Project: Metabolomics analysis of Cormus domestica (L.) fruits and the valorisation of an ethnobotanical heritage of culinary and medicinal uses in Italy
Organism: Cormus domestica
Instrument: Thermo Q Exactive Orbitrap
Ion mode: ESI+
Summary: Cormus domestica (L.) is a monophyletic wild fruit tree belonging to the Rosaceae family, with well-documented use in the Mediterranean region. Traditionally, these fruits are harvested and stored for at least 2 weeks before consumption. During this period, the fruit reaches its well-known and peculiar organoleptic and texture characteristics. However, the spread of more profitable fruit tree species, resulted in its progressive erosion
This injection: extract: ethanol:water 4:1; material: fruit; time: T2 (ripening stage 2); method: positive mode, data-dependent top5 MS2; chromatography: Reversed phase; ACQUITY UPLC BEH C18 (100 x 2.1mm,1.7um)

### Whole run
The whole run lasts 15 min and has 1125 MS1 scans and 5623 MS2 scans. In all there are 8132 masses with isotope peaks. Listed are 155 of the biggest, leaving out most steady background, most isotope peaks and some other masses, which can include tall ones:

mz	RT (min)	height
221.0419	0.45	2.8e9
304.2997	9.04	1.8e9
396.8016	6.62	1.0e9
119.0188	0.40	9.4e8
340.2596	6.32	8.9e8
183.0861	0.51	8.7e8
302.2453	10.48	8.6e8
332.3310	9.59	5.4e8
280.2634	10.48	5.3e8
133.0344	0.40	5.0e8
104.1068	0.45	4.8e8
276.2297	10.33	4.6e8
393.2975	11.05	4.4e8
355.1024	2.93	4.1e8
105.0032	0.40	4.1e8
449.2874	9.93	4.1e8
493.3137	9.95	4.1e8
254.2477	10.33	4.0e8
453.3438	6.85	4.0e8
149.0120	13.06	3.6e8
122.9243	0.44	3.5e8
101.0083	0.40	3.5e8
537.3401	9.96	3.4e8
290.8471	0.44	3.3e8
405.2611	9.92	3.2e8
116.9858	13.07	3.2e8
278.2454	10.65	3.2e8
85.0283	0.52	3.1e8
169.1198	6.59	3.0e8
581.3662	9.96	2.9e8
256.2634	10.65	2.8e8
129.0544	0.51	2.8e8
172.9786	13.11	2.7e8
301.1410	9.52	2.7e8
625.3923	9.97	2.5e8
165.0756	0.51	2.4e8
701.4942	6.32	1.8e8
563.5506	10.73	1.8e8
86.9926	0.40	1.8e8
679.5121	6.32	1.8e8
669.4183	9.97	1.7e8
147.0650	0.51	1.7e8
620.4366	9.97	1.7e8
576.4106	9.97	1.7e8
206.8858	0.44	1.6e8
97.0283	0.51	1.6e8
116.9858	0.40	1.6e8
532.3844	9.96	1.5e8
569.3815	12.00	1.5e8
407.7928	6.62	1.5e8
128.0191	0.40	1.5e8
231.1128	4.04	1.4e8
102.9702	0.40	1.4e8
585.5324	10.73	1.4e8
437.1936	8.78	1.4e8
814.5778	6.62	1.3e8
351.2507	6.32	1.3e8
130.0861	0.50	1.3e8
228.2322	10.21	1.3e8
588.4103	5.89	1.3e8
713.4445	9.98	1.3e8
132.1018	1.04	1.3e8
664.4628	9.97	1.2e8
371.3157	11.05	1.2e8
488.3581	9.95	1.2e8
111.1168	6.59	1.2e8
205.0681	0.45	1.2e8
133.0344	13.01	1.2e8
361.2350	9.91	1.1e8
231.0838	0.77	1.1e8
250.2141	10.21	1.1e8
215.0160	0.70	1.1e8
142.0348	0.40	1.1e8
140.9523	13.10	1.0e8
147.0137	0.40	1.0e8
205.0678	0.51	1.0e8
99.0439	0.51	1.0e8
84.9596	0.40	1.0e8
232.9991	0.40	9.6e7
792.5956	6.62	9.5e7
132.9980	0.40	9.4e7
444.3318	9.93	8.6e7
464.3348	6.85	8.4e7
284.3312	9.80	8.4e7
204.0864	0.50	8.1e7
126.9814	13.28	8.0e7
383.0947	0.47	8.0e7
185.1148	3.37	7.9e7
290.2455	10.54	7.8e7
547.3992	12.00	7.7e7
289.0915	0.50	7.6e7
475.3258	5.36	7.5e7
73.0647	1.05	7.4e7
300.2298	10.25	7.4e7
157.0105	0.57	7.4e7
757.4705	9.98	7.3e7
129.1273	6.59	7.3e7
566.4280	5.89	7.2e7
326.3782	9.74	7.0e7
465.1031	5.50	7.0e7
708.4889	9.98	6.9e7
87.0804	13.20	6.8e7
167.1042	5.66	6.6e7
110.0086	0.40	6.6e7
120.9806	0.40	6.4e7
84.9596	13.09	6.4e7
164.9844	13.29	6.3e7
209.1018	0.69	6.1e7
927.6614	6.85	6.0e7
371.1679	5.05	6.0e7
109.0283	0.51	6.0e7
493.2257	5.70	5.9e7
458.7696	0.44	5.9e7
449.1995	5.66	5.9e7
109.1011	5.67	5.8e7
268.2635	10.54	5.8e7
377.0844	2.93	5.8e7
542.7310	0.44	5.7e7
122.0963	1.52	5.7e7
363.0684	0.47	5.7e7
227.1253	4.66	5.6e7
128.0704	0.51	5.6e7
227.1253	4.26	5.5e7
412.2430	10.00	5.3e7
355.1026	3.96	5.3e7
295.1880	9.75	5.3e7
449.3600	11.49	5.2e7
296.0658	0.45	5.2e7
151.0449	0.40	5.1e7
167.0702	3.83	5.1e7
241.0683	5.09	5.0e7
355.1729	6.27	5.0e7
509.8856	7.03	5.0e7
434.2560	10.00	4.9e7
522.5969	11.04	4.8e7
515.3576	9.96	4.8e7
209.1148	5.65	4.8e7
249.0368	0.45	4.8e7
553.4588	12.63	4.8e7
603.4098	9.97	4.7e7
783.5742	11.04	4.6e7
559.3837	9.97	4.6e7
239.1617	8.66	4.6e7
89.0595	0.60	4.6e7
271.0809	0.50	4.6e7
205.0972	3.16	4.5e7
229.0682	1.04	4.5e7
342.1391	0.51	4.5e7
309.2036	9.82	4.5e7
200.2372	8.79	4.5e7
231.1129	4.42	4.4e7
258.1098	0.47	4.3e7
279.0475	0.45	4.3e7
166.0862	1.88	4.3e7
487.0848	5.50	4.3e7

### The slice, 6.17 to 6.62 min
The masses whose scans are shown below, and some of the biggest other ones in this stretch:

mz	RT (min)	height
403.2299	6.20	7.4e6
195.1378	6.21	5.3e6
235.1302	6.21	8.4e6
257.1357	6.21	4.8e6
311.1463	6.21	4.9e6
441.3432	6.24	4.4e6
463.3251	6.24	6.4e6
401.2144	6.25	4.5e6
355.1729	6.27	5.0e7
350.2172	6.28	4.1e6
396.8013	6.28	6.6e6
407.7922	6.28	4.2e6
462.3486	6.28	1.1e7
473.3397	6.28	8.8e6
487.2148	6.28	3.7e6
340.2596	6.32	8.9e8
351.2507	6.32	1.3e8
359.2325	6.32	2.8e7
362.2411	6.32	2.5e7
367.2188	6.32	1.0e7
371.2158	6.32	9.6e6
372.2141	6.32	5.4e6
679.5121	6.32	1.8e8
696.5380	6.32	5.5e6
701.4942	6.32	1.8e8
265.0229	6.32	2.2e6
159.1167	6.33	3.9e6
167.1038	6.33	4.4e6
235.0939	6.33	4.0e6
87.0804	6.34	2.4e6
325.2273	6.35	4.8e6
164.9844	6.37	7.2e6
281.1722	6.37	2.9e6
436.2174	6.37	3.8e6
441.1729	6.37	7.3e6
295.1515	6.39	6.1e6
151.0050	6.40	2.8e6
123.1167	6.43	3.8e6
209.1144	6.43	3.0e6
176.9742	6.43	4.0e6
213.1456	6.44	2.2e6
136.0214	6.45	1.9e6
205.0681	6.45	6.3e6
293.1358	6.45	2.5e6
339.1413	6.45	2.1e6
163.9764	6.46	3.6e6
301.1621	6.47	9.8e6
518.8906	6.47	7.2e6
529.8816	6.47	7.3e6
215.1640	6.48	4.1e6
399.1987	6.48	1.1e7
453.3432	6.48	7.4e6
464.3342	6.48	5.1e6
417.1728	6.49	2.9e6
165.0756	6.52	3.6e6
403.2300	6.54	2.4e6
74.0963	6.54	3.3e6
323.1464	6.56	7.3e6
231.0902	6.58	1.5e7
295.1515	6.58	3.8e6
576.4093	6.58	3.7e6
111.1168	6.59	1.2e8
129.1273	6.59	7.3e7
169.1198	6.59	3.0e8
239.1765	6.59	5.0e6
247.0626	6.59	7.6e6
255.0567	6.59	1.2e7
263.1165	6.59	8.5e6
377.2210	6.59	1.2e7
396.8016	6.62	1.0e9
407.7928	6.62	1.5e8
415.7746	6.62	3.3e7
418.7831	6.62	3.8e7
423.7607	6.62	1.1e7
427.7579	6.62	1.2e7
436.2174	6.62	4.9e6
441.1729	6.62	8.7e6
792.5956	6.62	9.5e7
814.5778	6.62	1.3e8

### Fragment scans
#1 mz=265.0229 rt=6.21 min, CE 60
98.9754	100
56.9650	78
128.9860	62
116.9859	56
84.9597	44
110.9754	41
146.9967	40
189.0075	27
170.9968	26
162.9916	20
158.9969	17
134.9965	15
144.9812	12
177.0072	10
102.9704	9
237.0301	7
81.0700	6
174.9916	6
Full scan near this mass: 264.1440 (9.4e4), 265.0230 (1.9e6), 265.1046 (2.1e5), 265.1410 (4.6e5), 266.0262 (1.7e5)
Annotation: Probably not a sample metabolite as such: calcium adduct ion, CaC7H13O8+. (p = 0.84)

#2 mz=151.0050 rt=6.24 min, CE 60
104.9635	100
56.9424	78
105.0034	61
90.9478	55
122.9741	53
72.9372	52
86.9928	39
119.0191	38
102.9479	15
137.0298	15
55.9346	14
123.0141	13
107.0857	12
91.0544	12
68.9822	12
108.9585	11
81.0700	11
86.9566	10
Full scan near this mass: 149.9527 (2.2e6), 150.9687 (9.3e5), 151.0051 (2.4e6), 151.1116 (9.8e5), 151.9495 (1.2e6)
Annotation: Likely inorganic or metal-containing ion. (p = 0.80) The spectrum may be mixed.

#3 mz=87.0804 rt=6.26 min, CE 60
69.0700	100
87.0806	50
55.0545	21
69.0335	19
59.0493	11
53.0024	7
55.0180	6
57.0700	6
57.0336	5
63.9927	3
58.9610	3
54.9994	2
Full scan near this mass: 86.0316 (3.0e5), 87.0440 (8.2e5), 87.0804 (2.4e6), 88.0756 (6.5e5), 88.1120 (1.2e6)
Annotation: Ion C5H11O+, likely [M+H]+ of C5H10O; structure open. This scan alone may not settle the call. (p = 0.92).
Peak formulas, by exact mass: 87.0806 C5H11O+ precursor | 69.0700 C5H9+ | 59.0493 C3H7O+ | 57.0700 C4H9+ | 57.0336 C3H5O+ | 55.0545 C4H7+
Candidates for C5H10O [M+H]+, with the chance of each: Cyclopentanol, OC1CCCC1: 0.23 | 2-Methyltetrahydrofuran, CC1CCCO1: 0.05 | Isoprenol, C=C(C)CCO: 0.04 | Tetrahydropyran, C1CCOCC1: 0.03 | none of these: 0.65

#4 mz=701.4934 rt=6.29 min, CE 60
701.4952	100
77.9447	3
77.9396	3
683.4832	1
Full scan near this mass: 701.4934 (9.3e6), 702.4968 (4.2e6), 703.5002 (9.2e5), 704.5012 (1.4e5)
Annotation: Best ion formula, uncertain: C36H66N6NaO6+. This ion alone may not settle the call.

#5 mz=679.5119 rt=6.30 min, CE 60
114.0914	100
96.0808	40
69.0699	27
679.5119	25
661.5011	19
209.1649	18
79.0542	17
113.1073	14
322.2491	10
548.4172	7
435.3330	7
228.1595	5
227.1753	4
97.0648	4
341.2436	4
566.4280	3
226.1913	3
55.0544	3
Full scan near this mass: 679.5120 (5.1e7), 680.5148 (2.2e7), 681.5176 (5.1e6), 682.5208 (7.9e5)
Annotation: Elutes with scan 4, and the two masses fit one molecule, C36H66N6O6, as [M+Na]+ there and [M+H]+ here. [M+H]+ of C36H66N6O6, probably O=C1CCCCCNC(=O)CCCCCNC(=O)CCCCCNC(=O)CCCCCNC(=O)CCCCCNC(=O)CCCCCN1. (p = 0.73).
Peak formulas, by exact mass: 679.5119 C36H67N6O6+ precursor | 661.5011 C36H65N6O5+ | 548.4172 C30H54N5O4+ | 435.3330 C24H43N4O3+ | 322.2491 C18H32N3O2+ | 228.1595 C12H22NO3+ | 209.1649 C12H21N2O+ | 114.0914 C6H12NO+ | 113.1073 C6H13N2+ | 96.0808 C6H10N+ | 79.0542 C6H7+ | 69.0699 C5H9+
Candidates for C36H66N6O6 [M+H]+, with the chance of each: O=C1CCCCCNC(=O)CCCCCNC(=O)CCCCCNC(=O)CCCCCNC(=O)CCCCCNC(=O)CCCCCN1: 0.73 | none of these: 0.27

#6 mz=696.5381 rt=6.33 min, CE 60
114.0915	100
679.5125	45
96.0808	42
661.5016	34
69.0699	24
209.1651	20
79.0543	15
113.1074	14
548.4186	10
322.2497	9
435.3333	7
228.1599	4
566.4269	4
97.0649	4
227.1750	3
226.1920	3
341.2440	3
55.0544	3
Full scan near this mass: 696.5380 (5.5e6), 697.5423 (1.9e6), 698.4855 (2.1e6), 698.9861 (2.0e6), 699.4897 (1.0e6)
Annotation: Comes out with scan 5, and the two masses fit one molecule, C36H66N6O6, as [M+H]+ there and [M+NH4]+ here. [M+NH4]+ of C36H66N6O6; best candidate, uncertain: O=C1CCCCCNC(=O)CCCCCNC(=O)CCCCCNC(=O)CCCCCNC(=O)CCCCCNC(=O)CCCCCN1. (p = 0.58).
Peak formulas, by exact mass: 679.5125 C36H67N6O6+ | 661.5016 C36H65N6O5+ | 566.4269 C30H56N5O5+ | 548.4186 C30H54N5O4+ | 435.3333 C24H43N4O3+ | 322.2497 C18H32N3O2+ | 228.1599 C12H22NO3+ | 209.1651 C12H21N2O+ | 114.0915 C6H12NO+ | 113.1074 C6H13N2+ | 96.0808 C6H10N+ | 79.0543 C6H7+ | 69.0699 C5H9+
Candidates for C36H66N6O6 [M+NH4]+, with the chance of each: O=C1CCCCCNC(=O)CCCCCNC(=O)CCCCCNC(=O)CCCCCNC(=O)CCCCCNC(=O)CCCCCN1: 0.58 | none of these: 0.42

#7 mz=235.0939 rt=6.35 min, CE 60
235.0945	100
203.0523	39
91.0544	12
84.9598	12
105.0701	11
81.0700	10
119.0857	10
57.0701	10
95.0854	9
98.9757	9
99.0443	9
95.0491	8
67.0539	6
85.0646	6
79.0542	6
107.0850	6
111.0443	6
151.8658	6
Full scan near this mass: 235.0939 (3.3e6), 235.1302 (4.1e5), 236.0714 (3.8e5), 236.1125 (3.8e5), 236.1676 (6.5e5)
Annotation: Ion C11H16NaO4+, likely [M+Na]+ of C11H16O4; structure open. This scan alone may not settle the call. (p = 0.73).
Peak formulas, by exact mass: 235.0945 C11H16NaO4+ precursor | 119.0857 C9H11+ | 111.0443 C6H7O2+ | 107.0850 C8H11+ | 105.0701 C8H9+ | 99.0443 C5H7O2+ | 95.0854 C7H11+ | 95.0491 C6H7O+ | 91.0544 C7H7+ | 85.0646 C5H9O+ | 81.0700 C6H9+ | 79.0542 C6H7+ | 67.0539 C5H7+ | 57.0701 C4H9+

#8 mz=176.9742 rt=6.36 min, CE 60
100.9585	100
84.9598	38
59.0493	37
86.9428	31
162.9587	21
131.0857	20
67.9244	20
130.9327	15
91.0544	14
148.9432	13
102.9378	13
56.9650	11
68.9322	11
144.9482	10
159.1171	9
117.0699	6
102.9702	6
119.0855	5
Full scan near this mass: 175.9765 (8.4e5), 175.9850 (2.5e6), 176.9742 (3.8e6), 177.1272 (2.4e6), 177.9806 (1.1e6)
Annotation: Likely inorganic or metal-containing ion. (p = 0.80)

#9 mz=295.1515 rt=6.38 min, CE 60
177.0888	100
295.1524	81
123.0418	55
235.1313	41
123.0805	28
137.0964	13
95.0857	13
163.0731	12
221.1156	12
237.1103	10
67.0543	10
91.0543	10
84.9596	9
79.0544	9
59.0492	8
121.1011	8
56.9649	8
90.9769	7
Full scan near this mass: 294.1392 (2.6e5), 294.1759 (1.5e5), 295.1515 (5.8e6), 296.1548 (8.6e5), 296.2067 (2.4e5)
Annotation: Best ion formula, uncertain: C14H24NaO5+. (p = 0.50).
Peak formulas, by exact mass: 295.1524 C14H24NaO5+ precursor | 237.1103 C11H18NaO4+ | 235.1313 C12H20NaO3+ | 221.1156 C11H18NaO3+ | 177.0888 C9H14NaO2+ | 163.0731 C8H12NaO2+ | 137.0964 C9H13O+ | 123.0805 C8H11O+ | 123.0418 C5H8NaO2+ | 121.1011 C9H13+ | 95.0857 C7H11+ | 91.0543 C7H7+ | 79.0544 C6H7+ | 67.0543 C5H7+ | 59.0492 C3H7O+

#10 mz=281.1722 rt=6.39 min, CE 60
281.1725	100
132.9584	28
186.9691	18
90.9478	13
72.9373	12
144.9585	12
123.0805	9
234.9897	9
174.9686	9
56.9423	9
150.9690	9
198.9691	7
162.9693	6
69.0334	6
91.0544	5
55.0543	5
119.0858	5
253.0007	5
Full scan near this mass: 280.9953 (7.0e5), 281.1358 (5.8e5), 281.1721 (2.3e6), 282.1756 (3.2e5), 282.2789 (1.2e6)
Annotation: Ion C14H26NaO4+, likely [M+Na]+ of C14H26O4; structure open.

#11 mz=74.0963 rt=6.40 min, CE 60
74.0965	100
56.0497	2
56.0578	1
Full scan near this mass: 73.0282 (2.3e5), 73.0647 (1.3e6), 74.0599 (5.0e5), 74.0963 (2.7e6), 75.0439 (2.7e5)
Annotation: Ion formula C4H12N+; adduct and structure open. This scan alone may not settle the call.

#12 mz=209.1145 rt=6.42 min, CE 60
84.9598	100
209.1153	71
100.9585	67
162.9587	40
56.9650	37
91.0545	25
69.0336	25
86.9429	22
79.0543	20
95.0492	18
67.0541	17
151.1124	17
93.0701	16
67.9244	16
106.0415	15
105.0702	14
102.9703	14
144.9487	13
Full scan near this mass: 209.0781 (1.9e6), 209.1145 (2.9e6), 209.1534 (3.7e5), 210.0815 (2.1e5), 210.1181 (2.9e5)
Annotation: Best ion formula, uncertain: C10H18NaO3+. Some main peaks are unassigned, so the spectrum may be mixed.

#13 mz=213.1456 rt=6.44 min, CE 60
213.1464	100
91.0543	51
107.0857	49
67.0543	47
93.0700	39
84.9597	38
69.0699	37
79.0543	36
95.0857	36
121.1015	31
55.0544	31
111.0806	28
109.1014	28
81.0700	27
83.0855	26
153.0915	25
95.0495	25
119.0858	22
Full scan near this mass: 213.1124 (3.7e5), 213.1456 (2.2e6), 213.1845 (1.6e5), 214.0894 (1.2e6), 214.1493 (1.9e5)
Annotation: Unknown.

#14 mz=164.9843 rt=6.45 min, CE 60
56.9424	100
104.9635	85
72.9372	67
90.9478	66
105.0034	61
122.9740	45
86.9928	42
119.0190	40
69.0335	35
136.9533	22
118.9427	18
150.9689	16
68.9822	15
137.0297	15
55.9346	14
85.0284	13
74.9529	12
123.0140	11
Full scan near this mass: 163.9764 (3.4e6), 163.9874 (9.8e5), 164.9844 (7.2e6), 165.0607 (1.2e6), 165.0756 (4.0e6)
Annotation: Precursor loses C2H4 to 136.9533, C2H2O to 122.9740, C2H6O to 118.9427, C2H4O2 to 104.9635. By mass alone: 85.0284 C4H5O2+, 69.0335 C4H5O+.

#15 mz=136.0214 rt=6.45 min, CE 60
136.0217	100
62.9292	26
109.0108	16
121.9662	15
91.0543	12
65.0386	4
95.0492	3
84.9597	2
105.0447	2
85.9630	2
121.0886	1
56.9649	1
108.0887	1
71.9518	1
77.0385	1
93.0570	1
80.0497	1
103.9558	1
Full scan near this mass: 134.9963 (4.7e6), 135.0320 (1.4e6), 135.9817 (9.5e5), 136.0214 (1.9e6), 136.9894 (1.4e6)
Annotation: Best ion formula, uncertain: C7H6NS+. The spectrum may be mixed.

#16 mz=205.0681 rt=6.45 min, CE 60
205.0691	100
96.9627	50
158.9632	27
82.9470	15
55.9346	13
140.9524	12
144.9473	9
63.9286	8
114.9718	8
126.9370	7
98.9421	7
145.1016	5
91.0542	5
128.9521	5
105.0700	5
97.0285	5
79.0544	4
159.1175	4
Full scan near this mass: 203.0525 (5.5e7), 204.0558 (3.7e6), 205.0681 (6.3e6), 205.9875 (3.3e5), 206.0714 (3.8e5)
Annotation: Best ion formula, uncertain: C6H14NaO6+. Some main peaks are unassigned, so the spectrum may be mixed.

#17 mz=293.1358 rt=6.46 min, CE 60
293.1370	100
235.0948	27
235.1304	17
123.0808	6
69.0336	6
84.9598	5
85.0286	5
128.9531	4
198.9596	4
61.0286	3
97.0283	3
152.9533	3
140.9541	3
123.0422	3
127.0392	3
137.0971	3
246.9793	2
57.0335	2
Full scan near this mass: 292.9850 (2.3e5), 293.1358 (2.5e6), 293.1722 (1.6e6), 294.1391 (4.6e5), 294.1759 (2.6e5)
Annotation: Best ion formula, uncertain: C14H22NaO5+. (p = 0.70).
Peak formulas, by exact mass: 293.1370 C14H22NaO5+ precursor | 235.1304 C12H20NaO3+ | 235.0948 C11H16NaO4+ | 137.0971 C9H13O+ | 127.0392 C6H7O3+ | 123.0808 C8H11O+ | 123.0422 C5H8NaO2+ | 97.0283 C5H5O2+ | 85.0286 C4H5O2+ | 69.0336 C4H5O+ | 61.0286 C2H5O2+ | 57.0335 C3H5O+

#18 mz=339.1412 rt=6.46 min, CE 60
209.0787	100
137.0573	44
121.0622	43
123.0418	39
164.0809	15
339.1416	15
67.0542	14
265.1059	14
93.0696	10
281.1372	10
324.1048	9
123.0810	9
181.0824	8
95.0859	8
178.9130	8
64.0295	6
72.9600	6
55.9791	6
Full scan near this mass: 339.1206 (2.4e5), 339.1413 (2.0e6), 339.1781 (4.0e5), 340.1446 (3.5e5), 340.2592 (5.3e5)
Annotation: Ion C15H24NaO7+, likely [M+Na]+ of C15H24O7; structure open. (p = 0.90).
Peak formulas, by exact mass: 339.1416 C15H24NaO7+ precursor | 281.1372 C13H22NaO5+ | 265.1059 C12H18NaO5+ | 209.0787 C9H14NaO4+ | 137.0573 C6H10NaO2+ | 123.0810 C8H11O+ | 123.0418 C5H8NaO2+ | 121.0622 C6H10NaO+ | 95.0859 C7H11+ | 93.0696 C7H9+ | 67.0542 C5H7+

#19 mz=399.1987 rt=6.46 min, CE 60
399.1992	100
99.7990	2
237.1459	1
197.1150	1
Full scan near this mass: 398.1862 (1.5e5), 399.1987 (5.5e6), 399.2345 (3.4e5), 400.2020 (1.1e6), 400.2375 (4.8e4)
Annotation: Best ion formula, uncertain: C18H32NaO8+. This scan alone may not settle the call.

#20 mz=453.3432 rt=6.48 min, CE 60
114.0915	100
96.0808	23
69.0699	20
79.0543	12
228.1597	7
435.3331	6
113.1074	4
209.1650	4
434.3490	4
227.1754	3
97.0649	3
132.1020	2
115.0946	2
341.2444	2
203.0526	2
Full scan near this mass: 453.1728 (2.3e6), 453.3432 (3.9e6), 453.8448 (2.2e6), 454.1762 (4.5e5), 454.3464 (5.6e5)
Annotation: [M+H]+ of C24H44N4O4; a weak lead is O=C1CCCCCNC(=O)CCCCCNC(=O)CCCCCNC(=O)CCCCCN1 or something close to it. (p = 0.52).
Peak formulas, by exact mass: 435.3331 C24H43N4O3+ | 228.1597 C12H22NO3+ | 209.1650 C12H21N2O+ | 114.0915 C6H12NO+ | 113.1074 C6H13N2+ | 96.0808 C6H10N+ | 79.0543 C6H7+ | 69.0699 C5H9+
Candidates for C24H44N4O4 [M+H]+, with the chance of each: O=C1CCCCCNC(=O)CCCCCNC(=O)CCCCCNC(=O)CCCCCN1: 0.43 | none of these: 0.57

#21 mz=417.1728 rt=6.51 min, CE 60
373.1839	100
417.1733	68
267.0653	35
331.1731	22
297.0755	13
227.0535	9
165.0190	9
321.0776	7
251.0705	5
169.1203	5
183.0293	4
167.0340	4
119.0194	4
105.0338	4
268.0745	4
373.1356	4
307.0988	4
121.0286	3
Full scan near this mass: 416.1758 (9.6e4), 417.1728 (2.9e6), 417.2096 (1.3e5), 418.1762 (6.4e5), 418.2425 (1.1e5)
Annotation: Ion C17H30NaO10+, likely [M+Na]+ of C17H30O10; structure open. (p = 0.91). Class: Fatty Acyls. This scan alone may not settle the call.
Peak formulas, by exact mass: 417.1733 C17H30NaO10+ precursor | 373.1839 C16H30NaO8+ | 331.1731 C14H28NaO7+ | 227.0535 C8H12NaO6+ | 183.0293 C8H7O5+ | 169.1203 C8H18NaO2+ | 167.0340 C8H7O4+ | 165.0190 C8H5O4+

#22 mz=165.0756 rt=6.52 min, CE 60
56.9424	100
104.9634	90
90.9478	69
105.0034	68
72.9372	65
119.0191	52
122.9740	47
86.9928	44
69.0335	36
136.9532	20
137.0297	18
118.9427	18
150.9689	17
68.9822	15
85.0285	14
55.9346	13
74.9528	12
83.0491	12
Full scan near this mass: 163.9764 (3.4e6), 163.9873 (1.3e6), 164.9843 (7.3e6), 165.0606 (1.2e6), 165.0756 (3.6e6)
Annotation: Ion C6H13O5+, likely [M+H]+ of C6H12O5; structure open. Some main peaks are unassigned, so the spectrum may be mixed. The spectrum may be mixed.

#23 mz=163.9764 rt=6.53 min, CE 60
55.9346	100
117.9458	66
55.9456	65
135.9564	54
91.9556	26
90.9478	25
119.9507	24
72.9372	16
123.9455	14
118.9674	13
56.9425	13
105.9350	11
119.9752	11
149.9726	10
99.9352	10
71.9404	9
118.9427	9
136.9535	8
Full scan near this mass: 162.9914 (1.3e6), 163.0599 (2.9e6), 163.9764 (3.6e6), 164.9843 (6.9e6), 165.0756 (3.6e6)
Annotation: Likely inorganic or metal-containing ion. (p = 0.80)

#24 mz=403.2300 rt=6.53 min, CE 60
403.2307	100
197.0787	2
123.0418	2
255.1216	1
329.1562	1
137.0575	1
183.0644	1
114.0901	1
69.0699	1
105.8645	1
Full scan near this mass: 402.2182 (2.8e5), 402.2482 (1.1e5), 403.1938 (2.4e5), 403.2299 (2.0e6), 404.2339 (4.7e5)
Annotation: Ion C18H36NaO8+, likely [M+Na]+ of C18H36O8; structure open. (p = 0.78).
Peak formulas, by exact mass: 403.2307 C18H36NaO8+ precursor | 197.0787 C8H14NaO4+ | 183.0644 C9H11O4+ | 137.0575 C6H10NaO2+ | 123.0418 C5H8NaO2+ | 69.0699 C5H9+

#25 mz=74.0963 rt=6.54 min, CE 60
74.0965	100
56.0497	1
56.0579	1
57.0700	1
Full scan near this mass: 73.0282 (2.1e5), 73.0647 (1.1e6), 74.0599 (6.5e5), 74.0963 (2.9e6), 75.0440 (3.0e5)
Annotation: Ion formula C4H12N+; adduct and structure open.

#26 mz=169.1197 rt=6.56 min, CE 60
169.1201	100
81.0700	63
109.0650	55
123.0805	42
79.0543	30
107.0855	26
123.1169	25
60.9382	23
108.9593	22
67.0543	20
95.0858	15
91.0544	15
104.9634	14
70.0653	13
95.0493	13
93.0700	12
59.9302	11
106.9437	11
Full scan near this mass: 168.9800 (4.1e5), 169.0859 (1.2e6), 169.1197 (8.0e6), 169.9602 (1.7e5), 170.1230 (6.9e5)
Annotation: By mass alone: 123.0805 C8H11O+, 109.0650 C7H9O+, 95.0858 C7H11+, 95.0493 C6H7O+, 93.0700 C7H9+.

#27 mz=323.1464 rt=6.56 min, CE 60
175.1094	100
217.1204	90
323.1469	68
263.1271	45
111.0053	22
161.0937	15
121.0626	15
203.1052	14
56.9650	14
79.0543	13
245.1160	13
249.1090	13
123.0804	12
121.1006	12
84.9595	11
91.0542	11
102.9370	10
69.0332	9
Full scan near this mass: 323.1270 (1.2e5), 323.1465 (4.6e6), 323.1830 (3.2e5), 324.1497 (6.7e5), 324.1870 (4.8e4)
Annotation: Ion C15H24NaO6+, likely [M+Na]+ of C15H24O6; structure open. (p = 0.79).
Peak formulas, by exact mass: 323.1469 C15H24NaO6+ precursor | 263.1271 C15H19O4+ | 249.1090 C12H18NaO4+ | 245.1160 C13H18NaO3+ | 217.1204 C12H18NaO2+ | 203.1052 C11H16NaO2+ | 175.1094 C10H16NaO+ | 161.0937 C9H14NaO+ | 123.0804 C8H11O+ | 121.1006 C9H13+ | 121.0626 C6H10NaO+ | 111.0053 C3H4NaO3+ | 91.0542 C7H7+ | 79.0543 C6H7+ | 69.0332 C4H5O+

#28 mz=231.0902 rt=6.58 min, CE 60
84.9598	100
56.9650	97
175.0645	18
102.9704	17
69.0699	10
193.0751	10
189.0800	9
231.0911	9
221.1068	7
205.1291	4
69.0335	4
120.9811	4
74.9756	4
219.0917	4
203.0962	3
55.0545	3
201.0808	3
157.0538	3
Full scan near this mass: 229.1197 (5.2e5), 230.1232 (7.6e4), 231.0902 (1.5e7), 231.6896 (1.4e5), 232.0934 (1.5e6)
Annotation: Probably not a sample metabolite as such: calcium adduct ion, CaC9H19O4+. (p = 0.67)

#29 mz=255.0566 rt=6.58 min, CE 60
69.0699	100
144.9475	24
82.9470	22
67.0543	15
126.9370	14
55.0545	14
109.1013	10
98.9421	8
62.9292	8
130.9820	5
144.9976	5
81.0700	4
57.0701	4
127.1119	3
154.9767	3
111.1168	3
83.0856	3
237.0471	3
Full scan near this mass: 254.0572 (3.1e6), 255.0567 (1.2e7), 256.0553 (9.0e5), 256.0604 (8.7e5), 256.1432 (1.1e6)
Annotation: Formula candidates: C16H12ClO+ 0.43; C8H16ClN2O3S+ 0.12. By mass alone: 55.0545 C4H7+.

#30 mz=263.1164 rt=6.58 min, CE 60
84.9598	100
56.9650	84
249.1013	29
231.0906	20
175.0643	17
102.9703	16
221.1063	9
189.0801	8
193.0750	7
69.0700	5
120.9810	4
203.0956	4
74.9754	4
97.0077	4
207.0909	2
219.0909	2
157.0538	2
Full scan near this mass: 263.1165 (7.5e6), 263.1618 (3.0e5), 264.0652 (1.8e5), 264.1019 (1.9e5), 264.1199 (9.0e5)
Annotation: Probably not a sample metabolite as such: calcium adduct ion, CaC10H23O5+. (p = 0.82)

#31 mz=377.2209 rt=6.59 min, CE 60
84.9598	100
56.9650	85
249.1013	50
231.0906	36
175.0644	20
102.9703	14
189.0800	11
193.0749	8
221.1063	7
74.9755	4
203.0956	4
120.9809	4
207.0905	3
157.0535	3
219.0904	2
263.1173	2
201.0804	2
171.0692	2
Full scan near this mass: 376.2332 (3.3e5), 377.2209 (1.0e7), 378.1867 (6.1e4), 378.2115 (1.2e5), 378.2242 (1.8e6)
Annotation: Probably not a sample metabolite as such: calcium adduct ion, CaC17H37O6+. (p = 0.73)

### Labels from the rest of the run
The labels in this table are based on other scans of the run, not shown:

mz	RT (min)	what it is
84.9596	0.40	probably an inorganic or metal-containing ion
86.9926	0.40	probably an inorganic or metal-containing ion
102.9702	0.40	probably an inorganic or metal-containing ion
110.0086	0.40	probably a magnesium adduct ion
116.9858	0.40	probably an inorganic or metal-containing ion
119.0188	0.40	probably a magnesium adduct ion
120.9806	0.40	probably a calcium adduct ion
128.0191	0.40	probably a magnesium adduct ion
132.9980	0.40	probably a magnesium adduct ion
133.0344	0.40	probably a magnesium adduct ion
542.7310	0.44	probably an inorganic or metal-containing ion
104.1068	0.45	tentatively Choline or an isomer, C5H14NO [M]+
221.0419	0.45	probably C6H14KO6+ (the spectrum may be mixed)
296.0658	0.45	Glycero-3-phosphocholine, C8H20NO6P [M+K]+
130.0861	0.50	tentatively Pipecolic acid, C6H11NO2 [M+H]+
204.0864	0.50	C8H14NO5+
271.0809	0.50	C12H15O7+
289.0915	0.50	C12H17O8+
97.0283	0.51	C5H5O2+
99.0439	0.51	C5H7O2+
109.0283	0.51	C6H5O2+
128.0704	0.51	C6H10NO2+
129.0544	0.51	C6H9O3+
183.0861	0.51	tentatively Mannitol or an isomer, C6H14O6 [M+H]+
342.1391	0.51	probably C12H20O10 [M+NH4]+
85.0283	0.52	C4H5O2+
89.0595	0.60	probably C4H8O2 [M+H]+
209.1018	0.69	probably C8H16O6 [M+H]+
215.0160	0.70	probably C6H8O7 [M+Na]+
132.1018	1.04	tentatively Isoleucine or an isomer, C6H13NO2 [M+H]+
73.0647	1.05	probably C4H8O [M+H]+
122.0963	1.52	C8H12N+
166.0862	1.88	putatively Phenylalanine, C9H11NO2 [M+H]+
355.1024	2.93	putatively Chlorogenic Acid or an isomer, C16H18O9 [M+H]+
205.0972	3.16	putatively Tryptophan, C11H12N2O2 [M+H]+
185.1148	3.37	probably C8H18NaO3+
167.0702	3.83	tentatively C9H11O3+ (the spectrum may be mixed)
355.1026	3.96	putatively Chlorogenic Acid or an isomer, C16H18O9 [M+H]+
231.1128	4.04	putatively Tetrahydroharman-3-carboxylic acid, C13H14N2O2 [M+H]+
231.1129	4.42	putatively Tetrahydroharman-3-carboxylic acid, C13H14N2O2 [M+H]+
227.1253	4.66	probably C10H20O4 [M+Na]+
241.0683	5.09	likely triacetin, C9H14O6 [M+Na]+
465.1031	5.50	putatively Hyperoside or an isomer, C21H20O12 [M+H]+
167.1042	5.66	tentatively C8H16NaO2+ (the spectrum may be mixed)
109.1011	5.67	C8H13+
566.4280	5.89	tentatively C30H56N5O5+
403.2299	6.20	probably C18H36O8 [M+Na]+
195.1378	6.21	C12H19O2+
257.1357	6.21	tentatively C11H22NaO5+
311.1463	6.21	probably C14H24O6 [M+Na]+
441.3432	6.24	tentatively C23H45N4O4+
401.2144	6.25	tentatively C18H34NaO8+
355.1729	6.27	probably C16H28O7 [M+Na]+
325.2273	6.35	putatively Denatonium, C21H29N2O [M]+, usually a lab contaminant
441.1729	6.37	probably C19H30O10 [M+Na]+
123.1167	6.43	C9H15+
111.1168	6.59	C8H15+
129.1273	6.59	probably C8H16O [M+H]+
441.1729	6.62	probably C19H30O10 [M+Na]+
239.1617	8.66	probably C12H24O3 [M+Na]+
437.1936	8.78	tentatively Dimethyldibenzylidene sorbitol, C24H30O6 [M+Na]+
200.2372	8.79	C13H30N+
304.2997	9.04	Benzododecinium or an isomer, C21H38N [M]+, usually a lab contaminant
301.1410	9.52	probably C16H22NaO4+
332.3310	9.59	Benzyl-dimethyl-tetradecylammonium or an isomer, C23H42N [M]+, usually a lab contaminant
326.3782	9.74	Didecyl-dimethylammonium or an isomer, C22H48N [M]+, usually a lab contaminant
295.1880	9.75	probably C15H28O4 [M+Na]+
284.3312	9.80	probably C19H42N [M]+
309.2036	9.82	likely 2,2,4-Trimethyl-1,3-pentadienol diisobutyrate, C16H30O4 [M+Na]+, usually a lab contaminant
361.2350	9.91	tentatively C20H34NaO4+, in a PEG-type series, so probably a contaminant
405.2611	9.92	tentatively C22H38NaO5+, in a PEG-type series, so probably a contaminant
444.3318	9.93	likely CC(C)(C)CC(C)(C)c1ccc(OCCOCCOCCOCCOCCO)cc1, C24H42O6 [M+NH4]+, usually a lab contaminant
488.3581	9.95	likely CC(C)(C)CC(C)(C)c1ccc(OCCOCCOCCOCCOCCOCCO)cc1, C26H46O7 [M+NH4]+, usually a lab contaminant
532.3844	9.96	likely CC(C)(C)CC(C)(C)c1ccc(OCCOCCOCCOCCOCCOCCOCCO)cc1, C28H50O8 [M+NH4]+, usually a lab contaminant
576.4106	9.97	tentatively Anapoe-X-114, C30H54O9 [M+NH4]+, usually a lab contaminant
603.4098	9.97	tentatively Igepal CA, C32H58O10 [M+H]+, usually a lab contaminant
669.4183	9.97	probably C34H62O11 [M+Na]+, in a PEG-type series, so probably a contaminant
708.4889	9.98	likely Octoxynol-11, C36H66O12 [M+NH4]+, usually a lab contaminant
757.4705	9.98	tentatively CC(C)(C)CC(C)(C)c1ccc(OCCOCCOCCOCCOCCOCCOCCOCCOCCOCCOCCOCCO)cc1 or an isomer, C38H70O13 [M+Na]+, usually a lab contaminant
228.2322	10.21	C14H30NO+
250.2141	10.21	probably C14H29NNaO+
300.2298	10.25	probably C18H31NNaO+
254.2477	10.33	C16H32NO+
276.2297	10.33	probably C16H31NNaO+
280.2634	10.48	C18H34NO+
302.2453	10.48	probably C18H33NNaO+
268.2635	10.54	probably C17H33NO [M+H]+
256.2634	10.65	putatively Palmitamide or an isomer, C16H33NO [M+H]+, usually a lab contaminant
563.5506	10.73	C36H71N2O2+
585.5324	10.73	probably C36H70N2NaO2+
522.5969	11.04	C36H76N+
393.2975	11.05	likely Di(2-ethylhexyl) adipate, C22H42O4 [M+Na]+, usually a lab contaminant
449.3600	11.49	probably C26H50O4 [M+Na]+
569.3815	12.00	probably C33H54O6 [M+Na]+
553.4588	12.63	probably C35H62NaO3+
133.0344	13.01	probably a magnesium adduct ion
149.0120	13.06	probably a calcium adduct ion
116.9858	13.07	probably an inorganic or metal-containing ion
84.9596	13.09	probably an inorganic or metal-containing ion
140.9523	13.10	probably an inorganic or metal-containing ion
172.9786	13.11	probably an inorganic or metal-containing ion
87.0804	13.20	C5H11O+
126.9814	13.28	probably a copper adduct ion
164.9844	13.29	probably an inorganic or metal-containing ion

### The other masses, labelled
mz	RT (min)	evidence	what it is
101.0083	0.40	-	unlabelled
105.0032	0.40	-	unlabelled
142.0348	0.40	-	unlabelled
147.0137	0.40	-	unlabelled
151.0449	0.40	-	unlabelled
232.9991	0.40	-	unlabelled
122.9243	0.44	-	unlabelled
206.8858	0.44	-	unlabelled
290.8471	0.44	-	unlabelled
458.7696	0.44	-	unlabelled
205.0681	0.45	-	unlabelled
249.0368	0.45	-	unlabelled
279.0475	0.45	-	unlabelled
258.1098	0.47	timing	probably [M+H]+ of the molecule that gives 296.0658 (Glycero-3-phosphocholine)
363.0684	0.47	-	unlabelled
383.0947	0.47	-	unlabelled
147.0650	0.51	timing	probably [M+H-2H2O]+ of the molecule that gives 183.0861 (tentatively Mannitol or an isomer)
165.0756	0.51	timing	probably [M+H-H2O]+ of the molecule that gives 183.0861 (tentatively Mannitol or an isomer)
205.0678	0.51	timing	probably [M+Na]+ of the molecule that gives 183.0861 (tentatively Mannitol or an isomer)
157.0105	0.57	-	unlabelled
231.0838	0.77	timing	probably [M+Na]+ of the molecule that gives 209.1018 (C8H16O6)
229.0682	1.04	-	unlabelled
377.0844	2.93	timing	probably [M+Na]+ of the molecule that gives 355.1024 (putatively Chlorogenic Acid or an isomer)
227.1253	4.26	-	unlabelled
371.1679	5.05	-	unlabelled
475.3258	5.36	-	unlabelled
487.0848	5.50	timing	probably [M+Na]+ of the molecule that gives 465.1031 (putatively Hyperoside or an isomer)
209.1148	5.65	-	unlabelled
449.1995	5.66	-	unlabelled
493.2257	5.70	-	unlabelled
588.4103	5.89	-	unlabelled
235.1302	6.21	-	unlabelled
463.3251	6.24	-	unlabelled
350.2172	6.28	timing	probably [M+NH4]+ of the molecule that gives 355.1729 (C16H28O7)
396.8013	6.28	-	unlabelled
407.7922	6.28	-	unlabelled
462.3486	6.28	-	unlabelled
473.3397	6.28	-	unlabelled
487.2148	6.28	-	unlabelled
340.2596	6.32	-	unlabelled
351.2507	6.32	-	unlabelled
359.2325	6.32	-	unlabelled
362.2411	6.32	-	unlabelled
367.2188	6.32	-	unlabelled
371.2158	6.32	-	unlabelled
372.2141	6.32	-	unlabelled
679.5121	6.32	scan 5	likely O=C1CCCCCNC(=O)CCCCCNC(=O)CCCCCNC(=O)CCCCCNC(=O)CCCCCNC(=O)CCCCCN1, C36H66N6O6 [M+H]+, usually a lab contaminant
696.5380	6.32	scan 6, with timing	probably [M+NH4]+ of the molecule that gives 679.5121 (C36H66N6O6), usually a lab contaminant
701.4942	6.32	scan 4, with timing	probably [M+Na]+ of the molecule that gives 679.5121 (C36H66N6O6), usually a lab contaminant
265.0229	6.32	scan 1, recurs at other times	probably a calcium adduct ion (perhaps background, or a peak's tail)
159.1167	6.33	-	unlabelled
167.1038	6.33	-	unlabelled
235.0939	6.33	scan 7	probably C11H16O4 [M+Na]+
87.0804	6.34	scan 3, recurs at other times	probably C5H10O [M+H]+ (perhaps background, or a peak's tail)
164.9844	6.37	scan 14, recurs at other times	unlabelled (perhaps background, or a peak's tail)
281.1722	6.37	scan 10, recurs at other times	probably C14H26O4 [M+Na]+ (perhaps background, or a peak's tail)
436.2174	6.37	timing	probably [M+NH4]+ of the molecule that gives 441.1729 (C19H30O10)
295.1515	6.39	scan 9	tentatively C14H24NaO5+
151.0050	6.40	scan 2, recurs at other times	probably an inorganic or metal-containing ion (perhaps background, or a peak's tail)
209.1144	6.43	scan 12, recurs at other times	tentatively C10H18NaO3+ (the spectrum may be mixed) (perhaps background, or a peak's tail)
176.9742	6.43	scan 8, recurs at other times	probably an inorganic or metal-containing ion (perhaps background, or a peak's tail)
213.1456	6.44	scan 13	unlabelled
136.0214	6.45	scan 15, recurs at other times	tentatively C7H6NS+ (the spectrum may be mixed) (perhaps background, or a peak's tail)
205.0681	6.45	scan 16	tentatively C6H14NaO6+ (the spectrum may be mixed)
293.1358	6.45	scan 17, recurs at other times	tentatively C14H22NaO5+ (perhaps background, or a peak's tail)
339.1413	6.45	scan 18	probably C15H24O7 [M+Na]+
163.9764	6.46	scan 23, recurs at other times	probably an inorganic or metal-containing ion (perhaps background, or a peak's tail)
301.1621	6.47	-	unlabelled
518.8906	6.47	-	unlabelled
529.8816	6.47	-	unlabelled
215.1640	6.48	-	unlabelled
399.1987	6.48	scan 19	tentatively C18H32NaO8+
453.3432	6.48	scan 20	tentatively O=C1CCCCCNC(=O)CCCCCNC(=O)CCCCCNC(=O)CCCCCN1 or an isomer, C24H44N4O4 [M+H]+, usually a lab contaminant
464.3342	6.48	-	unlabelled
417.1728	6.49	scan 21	probably C17H30O10 [M+Na]+
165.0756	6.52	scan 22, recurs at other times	probably C6H12O5 [M+H]+ (the spectrum may be mixed) (perhaps background, or a peak's tail)
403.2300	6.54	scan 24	probably C18H36O8 [M+Na]+
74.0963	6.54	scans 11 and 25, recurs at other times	probably C4H12N+ (perhaps background, or a peak's tail)
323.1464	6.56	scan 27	probably C15H24O6 [M+Na]+
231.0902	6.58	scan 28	probably a calcium adduct ion
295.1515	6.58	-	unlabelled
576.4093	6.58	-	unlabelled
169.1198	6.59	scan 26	unlabelled
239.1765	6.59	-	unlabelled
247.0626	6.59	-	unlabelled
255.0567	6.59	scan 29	unlabelled
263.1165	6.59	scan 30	probably a calcium adduct ion
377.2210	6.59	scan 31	probably a calcium adduct ion
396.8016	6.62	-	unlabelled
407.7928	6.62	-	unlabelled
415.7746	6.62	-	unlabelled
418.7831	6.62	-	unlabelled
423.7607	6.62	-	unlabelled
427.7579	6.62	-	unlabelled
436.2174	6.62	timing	probably [M+NH4]+ of the molecule that gives 441.1729 (C19H30O10)
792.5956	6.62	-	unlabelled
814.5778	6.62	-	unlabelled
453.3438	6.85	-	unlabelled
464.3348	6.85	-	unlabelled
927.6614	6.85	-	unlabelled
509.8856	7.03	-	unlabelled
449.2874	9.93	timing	probably [M+Na]+ of the molecule that gives 444.3318 (likely CC(C)(C)CC(C)(C)c1ccc(OCCOCCOCCOCCOCCO)cc1), usually a lab contaminant
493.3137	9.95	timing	probably [M+Na]+ of the molecule that gives 488.3581 (C26H46O7), usually a lab contaminant
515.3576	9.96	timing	probably [M+H]+ of the molecule that gives 532.3844 (C28H50O8), usually a lab contaminant
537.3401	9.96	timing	probably [M+Na]+ of the molecule that gives 532.3844 (C28H50O8), usually a lab contaminant
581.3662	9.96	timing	probably [M+Na]+ of the molecule that gives 576.4106 (tentatively Anapoe-X-114), usually a lab contaminant
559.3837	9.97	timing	probably [M+H]+ of the molecule that gives 576.4106 (tentatively Anapoe-X-114), usually a lab contaminant
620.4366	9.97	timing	probably [M+NH4]+ of the molecule that gives 603.4098 (tentatively Igepal CA), usually a lab contaminant
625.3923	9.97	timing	probably [M+Na]+ of the molecule that gives 603.4098 (tentatively Igepal CA), usually a lab contaminant
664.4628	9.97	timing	probably [M+NH4]+ of the molecule that gives 669.4183 (C34H62O11), in a PEG-type series, so probably a contaminant
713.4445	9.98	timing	probably [M+Na]+ of the molecule that gives 708.4889 (likely Octoxynol-11), usually a lab contaminant
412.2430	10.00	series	likely an ethoxylated polymer, in a series 44.026 Da apart in neutral mass
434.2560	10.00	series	likely an ethoxylated polymer, in a series 44.026 Da apart in neutral mass
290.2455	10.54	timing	probably [M+Na]+ of the molecule that gives 268.2635 (C17H33NO)
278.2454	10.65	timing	probably [M+Na]+ of the molecule that gives 256.2634 (putatively Palmitamide or an isomer), usually a lab contaminant
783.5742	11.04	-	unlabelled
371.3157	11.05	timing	probably [M+H]+ of the molecule that gives 393.2975 (likely Di(2-ethylhexyl) adipate), usually a lab contaminant
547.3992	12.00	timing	probably [M+H]+ of the molecule that gives 569.3815 (C33H54O6)

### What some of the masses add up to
- At 0.45 min, 2 masses probably come from one molecule, Glycero-3-phosphocholine (C8H20NO6P): 296.0658 [M+K]+ and 258.1098 [M+H]+.
- At 0.51 min, 4 masses probably come from one molecule, tentatively Mannitol or an isomer (C6H14O6): 183.0861 [M+H]+, 205.0678 [M+Na]+, 165.0756 [M+H-H2O]+ and 147.0650 [M+H-2H2O]+.
- At 0.69 min, 2 masses probably come from one molecule, C8H16O6: 209.1018 [M+H]+ and 231.0838 [M+Na]+.
- At 2.93 min, 2 masses probably come from one molecule, putatively Chlorogenic Acid or an isomer (C16H18O9): 355.1024 [M+H]+ and 377.0844 [M+Na]+.
- At 5.50 min, 2 masses probably come from one molecule, putatively Hyperoside or an isomer (C21H20O12): 465.1031 [M+H]+ and 487.0848 [M+Na]+.
- At 6.27 min, 2 masses probably come from one molecule, C16H28O7: 355.1729 [M+Na]+ and 350.2172 [M+NH4]+.
- At 6.32 min, 3 masses probably come from one molecule, likely O=C1CCCCCNC(=O)CCCCCNC(=O)CCCCCNC(=O)CCCCCNC(=O)CCCCCNC(=O)CCCCCN1 (C36H66N6O6), usually a lab contaminant: 679.5121 [M+H]+, 701.4942 [M+Na]+ and 696.5380 [M+NH4]+.
- At 6.37 min, 2 masses probably come from one molecule, C19H30O10: 441.1729 [M+Na]+ and 436.2174 [M+NH4]+.
- At 6.62 min, 2 masses probably come from one molecule, C19H30O10: 441.1729 [M+Na]+ and 436.2174 [M+NH4]+.
- At 9.93 min, 2 masses probably come from one molecule, likely CC(C)(C)CC(C)(C)c1ccc(OCCOCCOCCOCCOCCO)cc1 (C24H42O6), usually a lab contaminant: 444.3318 [M+NH4]+ and 449.2874 [M+Na]+.
- At 9.95 min, 2 masses probably come from one molecule, likely CC(C)(C)CC(C)(C)c1ccc(OCCOCCOCCOCCOCCOCCO)cc1 (C26H46O7), usually a lab contaminant: 488.3581 [M+NH4]+ and 493.3137 [M+Na]+.
- At 9.96 min, 3 masses probably come from one molecule, likely CC(C)(C)CC(C)(C)c1ccc(OCCOCCOCCOCCOCCOCCOCCO)cc1 (C28H50O8), usually a lab contaminant: 532.3844 [M+NH4]+, 515.3576 [M+H]+ and 537.3401 [M+Na]+.
- At 9.97 min, 3 masses probably come from one molecule, tentatively Anapoe-X-114 (C30H54O9), usually a lab contaminant: 576.4106 [M+NH4]+, 559.3837 [M+H]+ and 581.3662 [M+Na]+.
- At 9.97 min, 3 masses probably come from one molecule, tentatively Igepal CA (C32H58O10), usually a lab contaminant: 603.4098 [M+H]+, 625.3923 [M+Na]+ and 620.4366 [M+NH4]+.
- At 9.97 min, 2 masses probably come from one molecule, C34H62O11, in a PEG-type series, so probably a contaminant: 669.4183 [M+Na]+ and 664.4628 [M+NH4]+.
- At 9.98 min, 2 masses probably come from one molecule, likely Octoxynol-11 (C36H66O12), usually a lab contaminant: 708.4889 [M+NH4]+ and 713.4445 [M+Na]+.
- At 10.54 min, 2 masses probably come from one molecule, C17H33NO: 268.2635 [M+H]+ and 290.2455 [M+Na]+.
- At 10.65 min, 2 masses probably come from one molecule, putatively Palmitamide or an isomer (C16H33NO), usually a lab contaminant: 256.2634 [M+H]+ and 278.2454 [M+Na]+.
- At 11.05 min, 2 masses probably come from one molecule, likely Di(2-ethylhexyl) adipate (C22H42O4), usually a lab contaminant: 393.2975 [M+Na]+ and 371.3157 [M+H]+.
- At 12.00 min, 2 masses probably come from one molecule, C33H54O6: 569.3815 [M+Na]+ and 547.3992 [M+H]+.